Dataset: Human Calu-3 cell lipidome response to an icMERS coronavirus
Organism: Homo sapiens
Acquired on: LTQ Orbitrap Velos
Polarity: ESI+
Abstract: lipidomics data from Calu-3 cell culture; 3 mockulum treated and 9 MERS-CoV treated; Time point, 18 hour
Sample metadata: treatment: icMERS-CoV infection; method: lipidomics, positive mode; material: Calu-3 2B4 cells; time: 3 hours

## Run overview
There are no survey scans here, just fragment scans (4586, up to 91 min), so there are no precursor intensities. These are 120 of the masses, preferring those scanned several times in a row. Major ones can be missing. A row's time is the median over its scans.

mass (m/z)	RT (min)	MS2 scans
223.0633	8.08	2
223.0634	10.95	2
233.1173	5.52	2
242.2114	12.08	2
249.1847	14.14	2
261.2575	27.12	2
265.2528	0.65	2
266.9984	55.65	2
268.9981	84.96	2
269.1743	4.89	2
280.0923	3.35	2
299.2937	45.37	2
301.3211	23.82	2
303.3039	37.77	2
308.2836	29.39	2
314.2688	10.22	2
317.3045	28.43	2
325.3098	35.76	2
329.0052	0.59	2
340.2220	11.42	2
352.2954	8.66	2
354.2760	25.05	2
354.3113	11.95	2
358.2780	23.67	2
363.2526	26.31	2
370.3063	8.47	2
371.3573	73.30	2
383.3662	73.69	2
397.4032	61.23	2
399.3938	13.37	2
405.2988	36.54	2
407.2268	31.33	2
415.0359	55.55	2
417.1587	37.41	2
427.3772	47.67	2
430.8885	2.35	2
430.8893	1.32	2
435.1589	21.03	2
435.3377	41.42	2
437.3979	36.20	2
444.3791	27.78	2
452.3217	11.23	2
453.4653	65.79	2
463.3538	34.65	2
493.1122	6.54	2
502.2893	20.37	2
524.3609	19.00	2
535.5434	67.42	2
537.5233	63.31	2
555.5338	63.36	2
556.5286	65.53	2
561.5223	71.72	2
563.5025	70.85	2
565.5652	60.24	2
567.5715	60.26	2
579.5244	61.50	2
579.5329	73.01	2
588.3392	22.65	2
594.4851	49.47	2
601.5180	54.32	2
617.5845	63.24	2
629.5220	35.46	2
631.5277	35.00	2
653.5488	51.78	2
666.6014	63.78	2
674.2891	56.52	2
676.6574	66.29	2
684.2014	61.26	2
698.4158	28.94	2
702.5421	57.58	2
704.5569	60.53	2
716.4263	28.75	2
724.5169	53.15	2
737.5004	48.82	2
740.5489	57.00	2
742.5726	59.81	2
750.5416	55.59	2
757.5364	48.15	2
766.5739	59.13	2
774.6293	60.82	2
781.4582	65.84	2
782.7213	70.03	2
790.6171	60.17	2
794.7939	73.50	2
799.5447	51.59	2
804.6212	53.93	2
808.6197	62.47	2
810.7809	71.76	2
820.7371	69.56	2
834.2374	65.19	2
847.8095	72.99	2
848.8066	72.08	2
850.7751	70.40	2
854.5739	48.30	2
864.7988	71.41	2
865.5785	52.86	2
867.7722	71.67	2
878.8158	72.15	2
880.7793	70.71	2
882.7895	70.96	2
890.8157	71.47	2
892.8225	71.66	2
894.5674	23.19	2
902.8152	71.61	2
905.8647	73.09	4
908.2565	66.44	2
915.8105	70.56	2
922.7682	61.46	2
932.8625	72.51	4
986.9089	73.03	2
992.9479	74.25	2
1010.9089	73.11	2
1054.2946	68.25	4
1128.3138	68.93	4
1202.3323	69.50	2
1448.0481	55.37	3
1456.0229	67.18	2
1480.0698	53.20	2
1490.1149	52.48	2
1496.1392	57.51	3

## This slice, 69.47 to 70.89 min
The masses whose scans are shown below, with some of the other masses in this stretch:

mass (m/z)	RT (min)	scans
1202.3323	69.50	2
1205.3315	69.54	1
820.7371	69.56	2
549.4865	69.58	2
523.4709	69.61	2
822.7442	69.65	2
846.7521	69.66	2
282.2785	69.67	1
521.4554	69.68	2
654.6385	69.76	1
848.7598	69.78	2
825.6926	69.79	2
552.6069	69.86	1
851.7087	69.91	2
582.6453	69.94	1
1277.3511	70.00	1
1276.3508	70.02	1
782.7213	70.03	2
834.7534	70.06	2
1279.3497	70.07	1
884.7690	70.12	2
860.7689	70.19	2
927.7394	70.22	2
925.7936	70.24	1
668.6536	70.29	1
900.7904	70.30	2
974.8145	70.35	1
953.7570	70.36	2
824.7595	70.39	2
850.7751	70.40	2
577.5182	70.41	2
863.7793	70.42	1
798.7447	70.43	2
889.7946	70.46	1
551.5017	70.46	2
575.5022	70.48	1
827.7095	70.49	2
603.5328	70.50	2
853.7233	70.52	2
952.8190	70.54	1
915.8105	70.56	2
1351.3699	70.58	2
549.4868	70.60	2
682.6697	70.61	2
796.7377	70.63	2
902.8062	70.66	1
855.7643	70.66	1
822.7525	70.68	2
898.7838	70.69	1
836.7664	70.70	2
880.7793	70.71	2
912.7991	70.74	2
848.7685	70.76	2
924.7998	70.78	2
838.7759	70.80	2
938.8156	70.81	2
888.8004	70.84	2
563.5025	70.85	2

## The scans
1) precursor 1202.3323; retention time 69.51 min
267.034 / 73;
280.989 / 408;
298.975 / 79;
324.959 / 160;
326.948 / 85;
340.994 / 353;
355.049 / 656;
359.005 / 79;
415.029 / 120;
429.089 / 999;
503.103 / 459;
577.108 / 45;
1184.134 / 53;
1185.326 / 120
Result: Likely siloxane background ion. This scan alone may not settle the call. Confidence 0.93.

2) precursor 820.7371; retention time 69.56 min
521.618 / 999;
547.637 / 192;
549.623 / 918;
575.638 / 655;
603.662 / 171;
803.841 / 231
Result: Best ion formula, uncertain: C51H98NO6+.

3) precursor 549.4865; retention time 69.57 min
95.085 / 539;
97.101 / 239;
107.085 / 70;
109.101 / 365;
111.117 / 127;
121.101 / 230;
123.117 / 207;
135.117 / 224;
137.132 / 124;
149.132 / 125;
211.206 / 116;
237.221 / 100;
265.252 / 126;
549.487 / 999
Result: The ion is C35H65O4+. Confidence 0.99. Class: Glycerolipids.
Annotated peaks: 549.487 precursor | 265.252 C18H33O+ | 237.221 C16H29O+ | 211.206 C14H27O+ | 149.132 C11H17+ | 137.132 C10H17+ | 135.117 C10H15+ | 123.117 C9H15+ | 121.101 C9H13+ | 111.117 C8H15+ | 109.101 C8H13+ | 107.085 C8H11+ | 97.101 C7H13+ | 95.085 C7H11+

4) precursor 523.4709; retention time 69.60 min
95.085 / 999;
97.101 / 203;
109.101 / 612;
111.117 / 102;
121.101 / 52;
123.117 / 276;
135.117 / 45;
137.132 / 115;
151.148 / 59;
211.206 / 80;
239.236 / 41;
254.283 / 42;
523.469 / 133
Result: Best ion formula, uncertain: C33H63O4+.
Annotated peaks: 523.469 precursor | 239.236 C16H31O+ | 211.206 C14H27O+ | 151.148 C11H19+ | 137.132 C10H17+ | 135.117 C10H15+ | 123.117 C9H15+ | 121.101 C9H13+ | 111.117 C8H15+ | 109.101 C8H13+ | 97.101 C7H13+ | 95.085 C7H11+

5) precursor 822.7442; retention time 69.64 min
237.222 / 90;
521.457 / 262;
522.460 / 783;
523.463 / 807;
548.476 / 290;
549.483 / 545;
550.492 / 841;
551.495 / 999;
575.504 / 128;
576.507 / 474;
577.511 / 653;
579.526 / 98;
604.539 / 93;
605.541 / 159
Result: Best ion formula, uncertain: C51H98NO6+. The selected precursor is its M+2 isotope peak.

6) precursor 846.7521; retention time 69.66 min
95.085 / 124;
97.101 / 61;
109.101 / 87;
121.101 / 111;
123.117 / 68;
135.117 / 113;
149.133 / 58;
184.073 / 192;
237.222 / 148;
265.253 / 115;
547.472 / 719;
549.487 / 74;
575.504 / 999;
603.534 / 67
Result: [M+NH4]+ of TG 50:3, C53H96O6 (rule-based lipid annotation).
Annotated peaks: 603.534 C39H71O4+ | 575.504 C37H67O4+ | 549.487 C35H65O4+ | 547.472 C35H63O4+ | 265.253 C18H33O+ | 237.222 C16H29O+ | 149.133 C11H17+ | 135.117 C10H15+ | 123.117 C9H15+ | 121.101 C9H13+ | 109.101 C8H13+ | 97.101 C7H13+ | 95.085 C7H11+

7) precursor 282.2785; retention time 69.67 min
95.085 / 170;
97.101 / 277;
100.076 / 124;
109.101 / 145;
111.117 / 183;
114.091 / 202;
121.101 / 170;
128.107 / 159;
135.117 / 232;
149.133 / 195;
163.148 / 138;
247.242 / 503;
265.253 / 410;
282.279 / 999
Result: FA 18:1 amide, C18H35NO, [M+H]+ (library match). Compound class: fatty acid amide.
Annotated peaks: 282.279 precursor | 265.253 C18H33O+ (loss of NH3) | 247.242 C18H31+ (loss of H2O + NH3) | 149.133 C11H17+ | 135.117 C10H15+ | 128.107 C7H14NO+ | 121.101 C9H13+ | 114.091 C6H12NO+ | 111.117 C8H15+ | 109.101 C8H13+ | 100.076 C5H10NO+ | 97.101 C7H13+ | 95.085 C7H11+

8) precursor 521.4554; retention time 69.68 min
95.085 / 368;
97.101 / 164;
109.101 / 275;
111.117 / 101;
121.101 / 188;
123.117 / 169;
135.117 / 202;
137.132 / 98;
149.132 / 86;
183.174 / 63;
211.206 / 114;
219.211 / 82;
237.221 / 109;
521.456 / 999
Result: The ion is C33H61O4+. Confidence 1.00. Class: Glycerolipids.
Annotated peaks: 521.456 precursor | 237.221 C16H29O+ | 219.211 C16H27+ | 211.206 C14H27O+ | 183.174 C12H23O+ | 149.132 C11H17+ | 137.132 C10H17+ | 135.117 C10H15+ | 123.117 C9H15+ | 121.101 C9H13+ | 111.117 C8H15+ | 109.101 C8H13+ | 97.101 C7H13+ | 95.085 C7H11+

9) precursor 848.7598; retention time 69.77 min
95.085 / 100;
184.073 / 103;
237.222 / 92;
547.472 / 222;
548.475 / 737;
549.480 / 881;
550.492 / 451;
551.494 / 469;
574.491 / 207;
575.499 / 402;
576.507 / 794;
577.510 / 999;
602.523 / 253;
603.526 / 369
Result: The ion is C53H100NO6+. The selected precursor is its M+2 isotope peak.

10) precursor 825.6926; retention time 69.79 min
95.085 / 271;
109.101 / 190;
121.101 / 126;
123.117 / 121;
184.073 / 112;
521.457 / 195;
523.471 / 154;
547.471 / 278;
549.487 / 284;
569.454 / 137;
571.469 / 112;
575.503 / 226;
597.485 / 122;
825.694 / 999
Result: Small ions: 123.117 C9H15+, 121.101 C9H13+, 109.101 C8H13+, 95.085 C7H11+.

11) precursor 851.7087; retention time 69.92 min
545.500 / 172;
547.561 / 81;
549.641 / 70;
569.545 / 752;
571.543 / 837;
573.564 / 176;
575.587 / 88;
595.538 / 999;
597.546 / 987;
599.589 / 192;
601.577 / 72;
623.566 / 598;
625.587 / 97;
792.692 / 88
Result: Best ion formula, uncertain: C53H96NaO6+. This scan alone may not settle the call.

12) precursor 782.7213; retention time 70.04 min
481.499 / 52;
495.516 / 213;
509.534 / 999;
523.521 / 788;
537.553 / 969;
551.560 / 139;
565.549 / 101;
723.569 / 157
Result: The ion is C48H96NO6+. This scan alone may not settle the call.

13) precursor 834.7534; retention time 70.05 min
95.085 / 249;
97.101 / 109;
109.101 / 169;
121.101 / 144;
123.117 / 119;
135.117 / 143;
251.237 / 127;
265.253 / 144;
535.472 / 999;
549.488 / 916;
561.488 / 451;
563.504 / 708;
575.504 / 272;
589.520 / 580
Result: Level 3: TG 49:2 | C52H96O6 | [M+NH4]+.
Annotated peaks: 589.520 C38H69O4+ | 575.504 C37H67O4+ | 563.504 C36H67O4+ | 561.488 C36H65O4+ | 549.488 C35H65O4+ | 535.472 C34H63O4+ | 265.253 C18H33O+ | 251.237 C17H31O+ | 135.117 C10H15+ | 123.117 C9H15+ | 121.101 C9H13+ | 109.101 C8H13+ | 97.101 C7H13+ | 95.085 C7H11+

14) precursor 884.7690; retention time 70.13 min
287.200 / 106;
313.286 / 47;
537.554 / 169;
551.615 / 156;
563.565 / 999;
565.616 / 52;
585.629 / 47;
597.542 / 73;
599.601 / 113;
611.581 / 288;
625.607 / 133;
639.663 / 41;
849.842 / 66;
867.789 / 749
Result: The ion is C56H102NO6+.

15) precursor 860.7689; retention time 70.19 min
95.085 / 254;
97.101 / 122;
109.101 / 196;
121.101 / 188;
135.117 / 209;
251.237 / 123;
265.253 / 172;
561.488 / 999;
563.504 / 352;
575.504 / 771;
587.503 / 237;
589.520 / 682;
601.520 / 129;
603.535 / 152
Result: [M+NH4]+ of TG 51:3, C54H98O6 (rule-based lipid annotation).
Annotated peaks: 603.535 C39H71O4+ | 601.520 C39H69O4+ | 589.520 C38H69O4+ | 587.503 C38H67O4+ | 575.504 C37H67O4+ | 563.504 C36H67O4+ | 561.488 C36H65O4+ | 265.253 C18H33O+ | 251.237 C17H31O+ | 135.117 C10H15+ | 121.101 C9H13+ | 109.101 C8H13+ | 97.101 C7H13+ | 95.085 C7H11+

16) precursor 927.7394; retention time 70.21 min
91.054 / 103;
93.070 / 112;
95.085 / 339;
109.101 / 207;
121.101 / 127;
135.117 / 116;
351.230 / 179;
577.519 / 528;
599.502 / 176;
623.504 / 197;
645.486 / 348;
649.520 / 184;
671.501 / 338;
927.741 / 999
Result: Best ion formula, uncertain: C59H100NaO6+.
Annotated peaks: 927.741 precursor | 671.501 C43H68NaO4+ | 649.520 C43H69O4+ | 623.504 C41H67O4+ | 351.230 C22H32NaO2+ | 135.117 C10H15+ | 121.101 C9H13+ | 109.101 C8H13+ | 95.085 C7H11+ | 93.070 C7H9+ | 91.054 C7H7+

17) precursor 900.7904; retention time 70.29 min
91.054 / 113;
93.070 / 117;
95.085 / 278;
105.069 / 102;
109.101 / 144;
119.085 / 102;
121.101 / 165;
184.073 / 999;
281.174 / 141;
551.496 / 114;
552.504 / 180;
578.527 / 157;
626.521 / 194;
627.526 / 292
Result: Small ions: 121.101 C9H13+, 119.085 C9H11+, 109.101 C8H13+, 105.069 C8H9+, 95.085 C7H11+, 93.070 C7H9+, 91.054 C7H7+.

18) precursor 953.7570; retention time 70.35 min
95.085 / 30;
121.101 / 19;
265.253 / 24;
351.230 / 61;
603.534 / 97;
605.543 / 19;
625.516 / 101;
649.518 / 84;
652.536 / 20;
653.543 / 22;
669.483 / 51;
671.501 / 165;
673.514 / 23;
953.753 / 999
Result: Best ion formula, uncertain: C61H102NaO6+.
Annotated peaks: 953.753 precursor | 673.514 C43H70NaO4+ | 669.483 C43H66NaO4+ | 351.230 C22H32NaO2+ | 265.253 C18H33O+ | 121.101 C9H13+ | 95.085 C7H11+

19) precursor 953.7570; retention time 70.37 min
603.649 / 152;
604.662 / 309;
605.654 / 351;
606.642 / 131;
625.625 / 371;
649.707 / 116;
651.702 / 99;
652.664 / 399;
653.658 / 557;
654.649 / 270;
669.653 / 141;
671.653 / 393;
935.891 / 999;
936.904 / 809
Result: Best ion formula, uncertain: C63H101O6+.

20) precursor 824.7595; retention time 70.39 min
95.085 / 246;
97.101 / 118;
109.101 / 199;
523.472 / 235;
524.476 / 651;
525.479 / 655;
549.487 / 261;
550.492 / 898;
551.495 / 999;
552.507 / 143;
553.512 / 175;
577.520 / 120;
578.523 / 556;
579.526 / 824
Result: Best ion formula, uncertain: C51H100NO6+. The selected precursor is its M+2 isotope peak.

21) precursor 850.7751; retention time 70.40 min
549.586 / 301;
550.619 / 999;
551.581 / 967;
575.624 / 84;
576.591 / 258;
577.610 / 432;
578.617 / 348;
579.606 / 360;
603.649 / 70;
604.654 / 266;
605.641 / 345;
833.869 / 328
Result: Best ion formula, uncertain: C53H102NO6+. The selected precursor is its M+2 isotope peak.

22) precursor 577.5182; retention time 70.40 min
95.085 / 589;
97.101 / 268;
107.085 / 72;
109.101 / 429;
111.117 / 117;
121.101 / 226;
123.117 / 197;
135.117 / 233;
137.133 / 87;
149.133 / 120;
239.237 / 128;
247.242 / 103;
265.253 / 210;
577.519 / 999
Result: The ion is C37H69O4+. Confidence 1.00. Class: Glycerolipids.
Annotated peaks: 577.519 precursor | 265.253 C18H33O+ | 247.242 C18H31+ | 239.237 C16H31O+ | 149.133 C11H17+ | 137.133 C10H17+ | 135.117 C10H15+ | 123.117 C9H15+ | 121.101 C9H13+ | 111.117 C8H15+ | 109.101 C8H13+ | 107.085 C8H11+ | 97.101 C7H13+ | 95.085 C7H11+

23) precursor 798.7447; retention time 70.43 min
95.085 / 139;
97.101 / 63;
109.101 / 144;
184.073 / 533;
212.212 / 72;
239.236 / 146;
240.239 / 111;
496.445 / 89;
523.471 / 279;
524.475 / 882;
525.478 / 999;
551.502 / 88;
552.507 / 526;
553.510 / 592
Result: Small ions: 109.101 C8H13+, 97.101 C7H13+, 95.085 C7H11+.

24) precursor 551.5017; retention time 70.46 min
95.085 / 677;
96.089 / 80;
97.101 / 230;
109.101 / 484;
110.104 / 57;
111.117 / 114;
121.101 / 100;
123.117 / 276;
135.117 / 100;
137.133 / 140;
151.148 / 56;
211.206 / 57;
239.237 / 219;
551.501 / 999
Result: Best ion formula, uncertain: C35H67O4+. Confidence 0.88. Class: Glycerolipids. This scan alone may not settle the call.
Annotated peaks: 551.501 precursor | 239.237 C16H31O+ | 211.206 C14H27O+ | 151.148 C11H19+ | 137.133 C10H17+ | 135.117 C10H15+ | 123.117 C9H15+ | 121.101 C9H13+ | 111.117 C8H15+ | 109.101 C8H13+ | 97.101 C7H13+ | 95.085 C7H11+

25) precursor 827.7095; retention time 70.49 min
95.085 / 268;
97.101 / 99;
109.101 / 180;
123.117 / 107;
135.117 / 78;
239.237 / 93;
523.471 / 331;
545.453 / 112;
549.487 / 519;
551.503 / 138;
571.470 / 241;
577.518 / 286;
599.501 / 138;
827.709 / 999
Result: C51H96NaO6+; most likely C51H96O6 as [M+Na]+. No structure assigned. Confidence 0.94. Class: Glycerolipids.
Annotated peaks: 827.709 precursor | 599.501 C37H68NaO4+ | 571.470 C35H64NaO4+ | 551.503 C35H67O4+ | 545.453 C33H62NaO4+ | 239.237 C16H31O+ | 135.117 C10H15+ | 123.117 C9H15+ | 109.101 C8H13+ | 97.101 C7H13+ | 95.085 C7H11+

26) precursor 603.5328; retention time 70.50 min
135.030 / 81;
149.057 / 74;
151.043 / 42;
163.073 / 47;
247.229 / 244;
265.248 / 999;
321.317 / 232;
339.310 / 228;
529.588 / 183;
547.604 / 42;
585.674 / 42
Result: The ion is C39H71O4+. This scan alone may not settle the call. Some main peaks are unassigned, so the spectrum may be mixed.

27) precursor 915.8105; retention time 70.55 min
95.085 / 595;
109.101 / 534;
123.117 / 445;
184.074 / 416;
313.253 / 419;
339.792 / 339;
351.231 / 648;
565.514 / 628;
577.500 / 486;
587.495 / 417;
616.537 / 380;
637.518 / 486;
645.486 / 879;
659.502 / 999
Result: Small ions: 123.117 C9H15+, 109.101 C8H13+, 95.085 C7H11+.

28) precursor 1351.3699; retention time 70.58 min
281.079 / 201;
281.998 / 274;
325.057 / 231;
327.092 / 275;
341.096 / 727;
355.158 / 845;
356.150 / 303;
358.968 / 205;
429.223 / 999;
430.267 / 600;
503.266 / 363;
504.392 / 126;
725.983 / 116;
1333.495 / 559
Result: Likely siloxane background ion. This scan alone may not settle the call. Confidence 0.93.

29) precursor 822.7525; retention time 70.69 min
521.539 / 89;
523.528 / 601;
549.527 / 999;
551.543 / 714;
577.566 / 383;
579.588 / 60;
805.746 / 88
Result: Best ion formula, uncertain: C51H100NO6+. This scan alone may not settle the call.

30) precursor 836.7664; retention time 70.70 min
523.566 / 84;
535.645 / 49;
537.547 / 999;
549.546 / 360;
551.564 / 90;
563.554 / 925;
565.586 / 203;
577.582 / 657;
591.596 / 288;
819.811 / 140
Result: Best ion formula, uncertain: C52H102NO6+. This scan alone may not settle the call.

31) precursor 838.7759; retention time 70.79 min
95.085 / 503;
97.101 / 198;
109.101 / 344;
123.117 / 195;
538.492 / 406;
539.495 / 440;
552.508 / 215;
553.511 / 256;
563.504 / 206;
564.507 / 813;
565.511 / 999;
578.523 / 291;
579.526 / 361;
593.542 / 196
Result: Best ion formula, uncertain: C52H102NO6+. The selected precursor is its M+2 isotope peak.

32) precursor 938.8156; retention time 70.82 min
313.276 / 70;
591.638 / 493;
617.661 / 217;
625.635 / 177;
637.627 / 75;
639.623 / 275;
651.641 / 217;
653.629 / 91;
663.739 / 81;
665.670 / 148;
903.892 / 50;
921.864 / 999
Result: Best ion formula, uncertain: C60H108NO6+.

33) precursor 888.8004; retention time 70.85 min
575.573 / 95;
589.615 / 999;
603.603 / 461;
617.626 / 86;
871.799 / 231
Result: Best ion formula, uncertain: C56H106NO6+. Confidence 0.57.
Annotated peaks: 871.799 C56H105NO5+•

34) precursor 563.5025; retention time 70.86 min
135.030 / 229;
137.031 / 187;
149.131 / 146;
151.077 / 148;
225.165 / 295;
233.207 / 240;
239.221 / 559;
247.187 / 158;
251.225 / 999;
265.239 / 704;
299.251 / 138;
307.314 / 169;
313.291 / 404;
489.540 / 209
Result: The ion is C36H67O4+. This scan alone may not settle the call.

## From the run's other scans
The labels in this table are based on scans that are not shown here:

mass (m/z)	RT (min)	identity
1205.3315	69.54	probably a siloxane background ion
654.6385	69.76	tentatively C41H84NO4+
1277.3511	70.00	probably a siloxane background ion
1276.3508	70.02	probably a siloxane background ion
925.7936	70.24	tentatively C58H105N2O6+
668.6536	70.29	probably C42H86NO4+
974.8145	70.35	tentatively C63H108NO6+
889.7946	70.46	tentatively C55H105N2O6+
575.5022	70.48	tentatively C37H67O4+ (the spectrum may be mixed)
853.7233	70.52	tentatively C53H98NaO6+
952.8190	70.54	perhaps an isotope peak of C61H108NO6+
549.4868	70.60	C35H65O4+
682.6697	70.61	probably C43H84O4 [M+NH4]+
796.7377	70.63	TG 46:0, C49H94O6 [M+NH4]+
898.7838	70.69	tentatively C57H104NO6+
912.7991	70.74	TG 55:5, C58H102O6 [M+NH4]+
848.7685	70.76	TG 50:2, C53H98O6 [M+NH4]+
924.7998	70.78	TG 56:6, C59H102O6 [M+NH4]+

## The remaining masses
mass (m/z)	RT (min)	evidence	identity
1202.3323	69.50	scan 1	probably a siloxane background ion
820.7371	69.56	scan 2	tentatively C51H98NO6+
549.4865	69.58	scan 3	C35H65O4+
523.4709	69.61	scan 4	tentatively C33H63O4+
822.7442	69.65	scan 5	perhaps an isotope peak of C51H98NO6+
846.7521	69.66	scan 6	TG 50:3, C53H96O6 [M+NH4]+
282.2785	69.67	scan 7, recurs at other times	putatively FA 18:1 amide, C18H35NO [M+H]+, usually a lab contaminant (perhaps background, or a peak's tail)
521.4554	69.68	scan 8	C33H61O4+
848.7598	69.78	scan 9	perhaps an isotope peak of C53H100NO6+
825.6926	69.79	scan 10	not assigned
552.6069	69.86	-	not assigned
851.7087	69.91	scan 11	tentatively C53H96NaO6+
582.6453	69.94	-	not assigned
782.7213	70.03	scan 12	probably C48H96NO6+
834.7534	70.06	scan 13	TG 49:2, C52H96O6 [M+NH4]+
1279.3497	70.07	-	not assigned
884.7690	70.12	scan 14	probably C56H102NO6+
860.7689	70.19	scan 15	TG 51:3, C54H98O6 [M+NH4]+
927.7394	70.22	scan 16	tentatively C59H100NaO6+
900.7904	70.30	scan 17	not assigned
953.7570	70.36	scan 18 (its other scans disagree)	tentatively C61H102NaO6+
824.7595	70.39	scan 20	perhaps an isotope peak of C51H100NO6+
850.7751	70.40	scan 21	perhaps an isotope peak of C53H102NO6+
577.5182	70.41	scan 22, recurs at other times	C37H69O4+ (perhaps background, or a peak's tail)
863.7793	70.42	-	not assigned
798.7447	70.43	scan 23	not assigned
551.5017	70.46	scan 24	tentatively C35H67O4+
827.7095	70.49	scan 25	probably C51H96O6 [M+Na]+
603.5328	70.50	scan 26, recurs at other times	probably C39H71O4+ (the spectrum may be mixed) (perhaps background, or a peak's tail)
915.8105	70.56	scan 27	not assigned
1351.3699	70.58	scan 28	probably a siloxane background ion
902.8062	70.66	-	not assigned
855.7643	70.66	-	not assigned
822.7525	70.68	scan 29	tentatively C51H100NO6+
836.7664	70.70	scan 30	tentatively C52H102NO6+
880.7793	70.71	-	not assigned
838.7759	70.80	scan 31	perhaps an isotope peak of C52H102NO6+
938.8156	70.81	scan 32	tentatively C60H108NO6+
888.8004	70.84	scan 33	tentatively C56H106NO6+
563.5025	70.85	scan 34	probably C36H67O4+